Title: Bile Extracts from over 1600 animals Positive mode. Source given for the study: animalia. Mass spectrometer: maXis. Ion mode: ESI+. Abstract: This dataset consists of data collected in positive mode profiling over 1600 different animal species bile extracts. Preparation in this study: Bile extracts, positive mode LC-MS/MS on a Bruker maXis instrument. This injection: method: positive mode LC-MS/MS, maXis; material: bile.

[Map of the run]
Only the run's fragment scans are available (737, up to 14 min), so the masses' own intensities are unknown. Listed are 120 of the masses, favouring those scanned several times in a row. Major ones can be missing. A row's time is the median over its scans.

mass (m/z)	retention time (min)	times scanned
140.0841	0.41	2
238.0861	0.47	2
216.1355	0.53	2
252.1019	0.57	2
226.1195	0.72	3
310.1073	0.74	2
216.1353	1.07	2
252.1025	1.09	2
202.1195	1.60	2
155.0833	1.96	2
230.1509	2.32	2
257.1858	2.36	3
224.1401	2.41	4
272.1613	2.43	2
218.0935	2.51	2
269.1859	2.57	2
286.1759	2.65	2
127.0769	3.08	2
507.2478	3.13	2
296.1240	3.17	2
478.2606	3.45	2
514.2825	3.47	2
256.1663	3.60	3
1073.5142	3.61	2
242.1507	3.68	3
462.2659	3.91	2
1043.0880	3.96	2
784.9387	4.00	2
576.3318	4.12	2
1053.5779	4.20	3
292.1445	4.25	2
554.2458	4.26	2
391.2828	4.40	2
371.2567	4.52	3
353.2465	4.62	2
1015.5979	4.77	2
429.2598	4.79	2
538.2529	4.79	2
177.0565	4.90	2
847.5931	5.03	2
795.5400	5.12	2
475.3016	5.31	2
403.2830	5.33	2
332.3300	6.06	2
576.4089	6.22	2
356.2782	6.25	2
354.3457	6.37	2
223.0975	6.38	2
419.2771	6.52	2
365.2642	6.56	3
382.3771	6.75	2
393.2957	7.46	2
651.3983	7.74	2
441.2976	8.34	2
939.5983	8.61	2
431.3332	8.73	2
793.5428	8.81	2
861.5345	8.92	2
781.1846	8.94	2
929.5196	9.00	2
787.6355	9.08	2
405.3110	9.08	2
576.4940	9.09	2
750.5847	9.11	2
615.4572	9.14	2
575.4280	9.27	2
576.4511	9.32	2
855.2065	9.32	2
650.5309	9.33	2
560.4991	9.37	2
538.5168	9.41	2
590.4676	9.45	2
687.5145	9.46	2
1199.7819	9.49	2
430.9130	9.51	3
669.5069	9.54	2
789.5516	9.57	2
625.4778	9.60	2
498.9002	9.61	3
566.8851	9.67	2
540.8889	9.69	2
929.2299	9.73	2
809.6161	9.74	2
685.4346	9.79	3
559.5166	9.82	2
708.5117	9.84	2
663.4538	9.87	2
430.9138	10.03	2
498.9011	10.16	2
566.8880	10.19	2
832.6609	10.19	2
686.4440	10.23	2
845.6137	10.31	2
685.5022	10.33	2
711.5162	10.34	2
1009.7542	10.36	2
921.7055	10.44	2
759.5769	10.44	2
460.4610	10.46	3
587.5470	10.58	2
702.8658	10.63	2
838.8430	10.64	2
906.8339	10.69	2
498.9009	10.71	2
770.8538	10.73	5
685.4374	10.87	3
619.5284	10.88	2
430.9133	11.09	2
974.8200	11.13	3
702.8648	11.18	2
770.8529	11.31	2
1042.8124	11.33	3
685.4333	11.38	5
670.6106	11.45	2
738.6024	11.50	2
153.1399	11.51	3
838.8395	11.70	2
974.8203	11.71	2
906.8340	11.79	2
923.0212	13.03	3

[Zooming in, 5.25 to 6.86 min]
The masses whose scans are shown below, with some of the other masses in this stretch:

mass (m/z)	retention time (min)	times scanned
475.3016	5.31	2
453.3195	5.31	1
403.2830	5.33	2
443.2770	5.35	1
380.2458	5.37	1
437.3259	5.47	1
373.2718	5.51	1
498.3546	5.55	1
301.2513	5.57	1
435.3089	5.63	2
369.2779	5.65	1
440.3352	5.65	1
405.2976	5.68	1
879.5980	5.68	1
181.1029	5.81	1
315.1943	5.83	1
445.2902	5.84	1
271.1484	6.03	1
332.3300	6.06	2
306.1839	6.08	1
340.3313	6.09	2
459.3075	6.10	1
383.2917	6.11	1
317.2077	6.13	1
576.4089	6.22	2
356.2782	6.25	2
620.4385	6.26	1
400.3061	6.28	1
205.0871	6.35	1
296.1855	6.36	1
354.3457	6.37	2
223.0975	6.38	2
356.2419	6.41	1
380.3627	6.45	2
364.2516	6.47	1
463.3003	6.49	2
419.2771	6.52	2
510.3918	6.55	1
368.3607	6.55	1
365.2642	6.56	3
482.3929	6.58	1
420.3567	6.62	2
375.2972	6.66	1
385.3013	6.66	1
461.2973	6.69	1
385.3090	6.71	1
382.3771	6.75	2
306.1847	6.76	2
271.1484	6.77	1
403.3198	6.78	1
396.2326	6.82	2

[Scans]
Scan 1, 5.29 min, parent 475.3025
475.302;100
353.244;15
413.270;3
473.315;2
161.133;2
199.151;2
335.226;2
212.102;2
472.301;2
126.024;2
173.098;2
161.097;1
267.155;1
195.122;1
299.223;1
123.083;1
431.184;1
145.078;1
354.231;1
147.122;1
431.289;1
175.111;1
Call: Tentative composition C26H44NaO6+. Estimated probability 0.52.

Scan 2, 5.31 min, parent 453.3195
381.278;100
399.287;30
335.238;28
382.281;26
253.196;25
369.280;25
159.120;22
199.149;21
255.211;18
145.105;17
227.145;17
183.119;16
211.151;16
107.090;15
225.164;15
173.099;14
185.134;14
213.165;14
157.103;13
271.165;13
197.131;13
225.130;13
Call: Tentative composition C26H45O6+. Estimated probability 0.54. Class: Steroids and steroid derivatives.

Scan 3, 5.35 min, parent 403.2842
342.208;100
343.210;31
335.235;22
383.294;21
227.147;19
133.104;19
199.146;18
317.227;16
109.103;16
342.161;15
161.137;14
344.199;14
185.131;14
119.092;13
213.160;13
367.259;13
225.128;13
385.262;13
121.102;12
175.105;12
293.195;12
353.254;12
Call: Tentative composition C25H39O4+. Some main peaks are unassigned, so the spectrum may be mixed.

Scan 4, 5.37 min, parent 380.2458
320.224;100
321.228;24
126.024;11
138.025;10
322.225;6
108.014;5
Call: Tentative composition C21H34NO5+. This scan alone may not settle the call. Estimated probability 0.83.

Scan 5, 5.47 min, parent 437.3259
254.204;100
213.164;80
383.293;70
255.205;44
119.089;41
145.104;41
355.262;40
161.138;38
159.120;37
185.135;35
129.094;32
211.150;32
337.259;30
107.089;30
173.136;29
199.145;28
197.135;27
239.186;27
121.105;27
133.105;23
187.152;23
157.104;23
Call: Tentative composition C26H45O5+. Some main peaks are unassigned, so the spectrum may be mixed.

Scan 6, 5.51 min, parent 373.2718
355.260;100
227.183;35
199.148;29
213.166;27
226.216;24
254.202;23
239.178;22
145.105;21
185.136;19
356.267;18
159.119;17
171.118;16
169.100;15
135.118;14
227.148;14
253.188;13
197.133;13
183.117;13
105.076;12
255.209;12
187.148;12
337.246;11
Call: The ion is C24H37O3+.

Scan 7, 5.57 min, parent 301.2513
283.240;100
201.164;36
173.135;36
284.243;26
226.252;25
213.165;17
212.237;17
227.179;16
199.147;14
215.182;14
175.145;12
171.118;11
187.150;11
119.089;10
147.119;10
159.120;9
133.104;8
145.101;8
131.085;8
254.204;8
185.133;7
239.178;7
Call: The ion is C21H33O+. Estimated probability 0.98.

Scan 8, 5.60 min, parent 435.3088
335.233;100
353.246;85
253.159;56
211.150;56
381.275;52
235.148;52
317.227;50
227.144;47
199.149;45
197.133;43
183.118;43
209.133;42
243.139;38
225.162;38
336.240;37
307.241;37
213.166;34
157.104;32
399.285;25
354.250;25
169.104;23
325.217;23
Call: Tentative composition C26H43O5+.

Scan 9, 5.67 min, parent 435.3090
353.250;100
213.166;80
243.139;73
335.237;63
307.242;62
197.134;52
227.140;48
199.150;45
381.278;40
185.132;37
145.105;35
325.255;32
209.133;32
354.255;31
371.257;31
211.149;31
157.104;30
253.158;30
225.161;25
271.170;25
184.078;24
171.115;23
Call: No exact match. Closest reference: 3-alpha-7-beta-12-keto, CC(CCC(=O)O)C1CCC2C3C(O)CC4CC(O)CCC4(C)C3CC(=O)C12C ([M+H]+ 407.2792), shifted by +28.0313 (+C2H4). So [M+H]+ of C26H42O5. The scaffold is a hypothesis.

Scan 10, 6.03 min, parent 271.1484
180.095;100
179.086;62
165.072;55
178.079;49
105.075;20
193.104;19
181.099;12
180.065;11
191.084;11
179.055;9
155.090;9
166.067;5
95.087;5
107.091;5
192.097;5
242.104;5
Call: Candidate ion formulas, none certain: C13H23N2O2S+, score 0.08. Precursor loses C6H6 to 193.104. Low-mass fragments fit 95.087 C7H11+.

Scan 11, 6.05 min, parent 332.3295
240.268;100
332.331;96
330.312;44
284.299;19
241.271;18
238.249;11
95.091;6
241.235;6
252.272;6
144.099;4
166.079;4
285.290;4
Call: Tentatively Benzyl-dimethyl-tetradecylammonium, CCCCCCCCCCCCCC[N+](C)(C)Cc1ccccc1 or a related isomer (C23H42N, [M]+). Estimated probability 0.58.

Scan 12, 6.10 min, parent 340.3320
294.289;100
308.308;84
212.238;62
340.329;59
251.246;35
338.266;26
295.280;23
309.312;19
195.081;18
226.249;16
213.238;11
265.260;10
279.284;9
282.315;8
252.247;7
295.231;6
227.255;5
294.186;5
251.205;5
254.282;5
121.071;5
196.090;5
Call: Candidate ion formulas, none certain: C20H42N3O+, score 0.27. Precursor loses CH4O to 308.308.

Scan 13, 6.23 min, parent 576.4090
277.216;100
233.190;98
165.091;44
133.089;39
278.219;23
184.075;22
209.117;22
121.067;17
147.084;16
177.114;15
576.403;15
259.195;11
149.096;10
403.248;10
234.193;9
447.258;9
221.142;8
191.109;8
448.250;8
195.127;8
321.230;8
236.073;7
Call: The ion is C30H58NO9+. Estimated probability 0.98.

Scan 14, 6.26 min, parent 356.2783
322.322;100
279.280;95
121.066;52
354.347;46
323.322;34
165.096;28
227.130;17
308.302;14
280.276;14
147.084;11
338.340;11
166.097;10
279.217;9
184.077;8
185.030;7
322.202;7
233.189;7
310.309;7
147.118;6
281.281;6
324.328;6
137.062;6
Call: Tentative composition C20H38NO4+. This scan alone may not settle the call. Some main peaks are unassigned, so the spectrum may be mixed.

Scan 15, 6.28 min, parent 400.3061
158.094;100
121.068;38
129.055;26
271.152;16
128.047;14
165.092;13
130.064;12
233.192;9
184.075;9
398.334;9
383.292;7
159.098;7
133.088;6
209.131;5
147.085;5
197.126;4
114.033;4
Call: Tentative composition C22H42NO5+. This spectrum alone may not be enough to confirm it. Estimated probability 0.57.
Structure candidates for C22H38O5 [M+NH4]+, most likely first: Triton X-45(n=4), CC(C)(C)CC(C)(C)c1ccc(OCCOCCOCCOCCO)cc1, p=0.22 | not listed, p=0.78

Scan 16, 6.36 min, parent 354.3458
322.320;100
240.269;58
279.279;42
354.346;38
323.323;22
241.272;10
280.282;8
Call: Candidate ion formulas, none certain: C21H44N3O+, score 0.33. Precursor loses CH4O to 322.320.

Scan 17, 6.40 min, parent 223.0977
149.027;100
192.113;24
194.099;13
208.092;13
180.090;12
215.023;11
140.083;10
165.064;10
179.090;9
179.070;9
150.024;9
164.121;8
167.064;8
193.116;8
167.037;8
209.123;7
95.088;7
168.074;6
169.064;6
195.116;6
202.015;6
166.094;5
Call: Tentative composition C12H15O4+. This scan alone may not settle the call. Some main peaks are unassigned, so the spectrum may be mixed.

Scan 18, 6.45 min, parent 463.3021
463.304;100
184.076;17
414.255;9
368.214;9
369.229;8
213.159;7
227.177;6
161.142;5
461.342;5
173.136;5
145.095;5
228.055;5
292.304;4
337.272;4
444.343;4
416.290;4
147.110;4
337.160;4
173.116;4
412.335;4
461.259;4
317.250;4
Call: Precursor loses C6H10O4 to 317.250. Low-mass fragments fit 161.142 C6H17N4O+.

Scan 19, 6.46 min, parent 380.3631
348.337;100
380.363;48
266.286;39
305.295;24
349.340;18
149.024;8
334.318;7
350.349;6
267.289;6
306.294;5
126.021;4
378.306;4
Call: Candidate ion formulas, none certain: C23H46N3O+, score 0.24. Precursor loses CH4O to 348.337.

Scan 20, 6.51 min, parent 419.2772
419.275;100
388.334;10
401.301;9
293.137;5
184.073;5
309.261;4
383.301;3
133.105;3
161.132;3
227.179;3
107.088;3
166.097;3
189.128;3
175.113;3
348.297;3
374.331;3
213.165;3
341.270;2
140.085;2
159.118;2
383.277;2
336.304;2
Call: Precursor loses HCl to 383.301. Low-mass fragments fit 159.118 C12H15+.

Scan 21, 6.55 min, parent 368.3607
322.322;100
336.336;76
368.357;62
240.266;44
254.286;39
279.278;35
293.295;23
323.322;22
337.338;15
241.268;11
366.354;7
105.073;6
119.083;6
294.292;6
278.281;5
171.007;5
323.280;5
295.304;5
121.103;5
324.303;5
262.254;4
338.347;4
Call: Precursor loses CH4O to 336.336, C2H6O to 322.322.

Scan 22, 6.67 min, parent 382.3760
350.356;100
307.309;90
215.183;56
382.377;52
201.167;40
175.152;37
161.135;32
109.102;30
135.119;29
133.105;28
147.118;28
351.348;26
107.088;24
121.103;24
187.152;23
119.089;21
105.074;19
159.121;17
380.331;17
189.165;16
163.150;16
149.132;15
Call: Low-mass fragments fit 163.150 C12H19+, 135.119 C10H15+, 121.103 C9H13+, 109.102 C8H13+.

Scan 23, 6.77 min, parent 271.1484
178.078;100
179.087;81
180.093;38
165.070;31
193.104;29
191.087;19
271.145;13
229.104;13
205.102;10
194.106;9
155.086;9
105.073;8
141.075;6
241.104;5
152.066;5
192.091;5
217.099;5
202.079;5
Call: Candidate ion formulas, none certain: C21H19+, score 0.80. Precursor loses C3H6 to 229.104, C6H6 to 193.104.

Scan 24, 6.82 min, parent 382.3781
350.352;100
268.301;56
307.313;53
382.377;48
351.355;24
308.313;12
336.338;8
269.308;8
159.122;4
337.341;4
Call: Candidate ion formulas, none certain: C23H48N3O+, score 0.41. Precursor loses CH4O to 350.352.

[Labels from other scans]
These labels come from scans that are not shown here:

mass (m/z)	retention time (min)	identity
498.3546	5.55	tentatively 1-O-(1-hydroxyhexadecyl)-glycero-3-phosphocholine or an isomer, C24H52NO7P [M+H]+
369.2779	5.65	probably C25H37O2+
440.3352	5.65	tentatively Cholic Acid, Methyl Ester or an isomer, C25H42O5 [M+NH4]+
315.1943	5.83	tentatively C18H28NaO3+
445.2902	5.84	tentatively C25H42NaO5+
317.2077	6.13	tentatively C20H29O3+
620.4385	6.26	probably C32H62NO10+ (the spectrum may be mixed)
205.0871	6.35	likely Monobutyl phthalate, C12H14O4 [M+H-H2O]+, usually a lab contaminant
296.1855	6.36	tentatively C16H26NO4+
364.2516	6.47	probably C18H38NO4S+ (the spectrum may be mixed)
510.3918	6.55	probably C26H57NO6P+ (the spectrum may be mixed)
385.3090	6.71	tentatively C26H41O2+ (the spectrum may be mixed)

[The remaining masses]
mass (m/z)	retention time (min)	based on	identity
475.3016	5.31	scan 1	tentatively C26H44NaO6+
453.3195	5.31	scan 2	tentatively C26H45O6+
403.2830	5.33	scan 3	tentatively C25H39O4+ (the spectrum may be mixed)
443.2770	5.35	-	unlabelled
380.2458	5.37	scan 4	tentatively C21H34NO5+
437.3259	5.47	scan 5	tentatively C26H45O5+ (the spectrum may be mixed)
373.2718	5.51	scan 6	probably C24H37O3+
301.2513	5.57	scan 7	C21H33O+
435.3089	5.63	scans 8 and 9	probably C26H42O5 [M+H]+
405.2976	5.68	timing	probably [M+H-H2O]+ of the molecule that gives 440.3352 (tentatively Cholic Acid, Methyl Ester or an isomer)
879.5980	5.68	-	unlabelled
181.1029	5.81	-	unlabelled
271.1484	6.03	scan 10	unlabelled
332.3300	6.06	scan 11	tentatively Benzyl-dimethyl-tetradecylammonium or an isomer, C23H42N [M]+, usually a lab contaminant
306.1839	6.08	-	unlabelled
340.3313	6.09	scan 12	unlabelled
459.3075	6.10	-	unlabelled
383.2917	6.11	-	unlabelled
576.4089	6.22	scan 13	C30H58NO9+
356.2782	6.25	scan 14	tentatively C20H38NO4+ (the spectrum may be mixed)
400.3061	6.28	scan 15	tentatively C22H42NO5+
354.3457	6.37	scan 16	unlabelled
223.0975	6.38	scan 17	tentatively C12H15O4+ (the spectrum may be mixed)
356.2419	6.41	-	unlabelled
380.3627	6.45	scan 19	unlabelled
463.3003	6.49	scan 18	unlabelled
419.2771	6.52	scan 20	unlabelled
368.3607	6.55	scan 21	unlabelled
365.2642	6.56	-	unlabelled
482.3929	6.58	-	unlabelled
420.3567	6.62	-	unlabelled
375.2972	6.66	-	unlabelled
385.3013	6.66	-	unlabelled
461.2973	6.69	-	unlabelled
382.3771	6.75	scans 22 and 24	unlabelled
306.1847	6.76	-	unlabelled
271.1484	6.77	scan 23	unlabelled
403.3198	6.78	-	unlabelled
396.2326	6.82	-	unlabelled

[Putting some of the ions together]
- At 5.65 min, 2 masses probably come from one molecule, tentatively Cholic Acid, Methyl Ester or an isomer (C25H42O5): 440.3352 [M+NH4]+ and 405.2976 [M+H-H2O]+.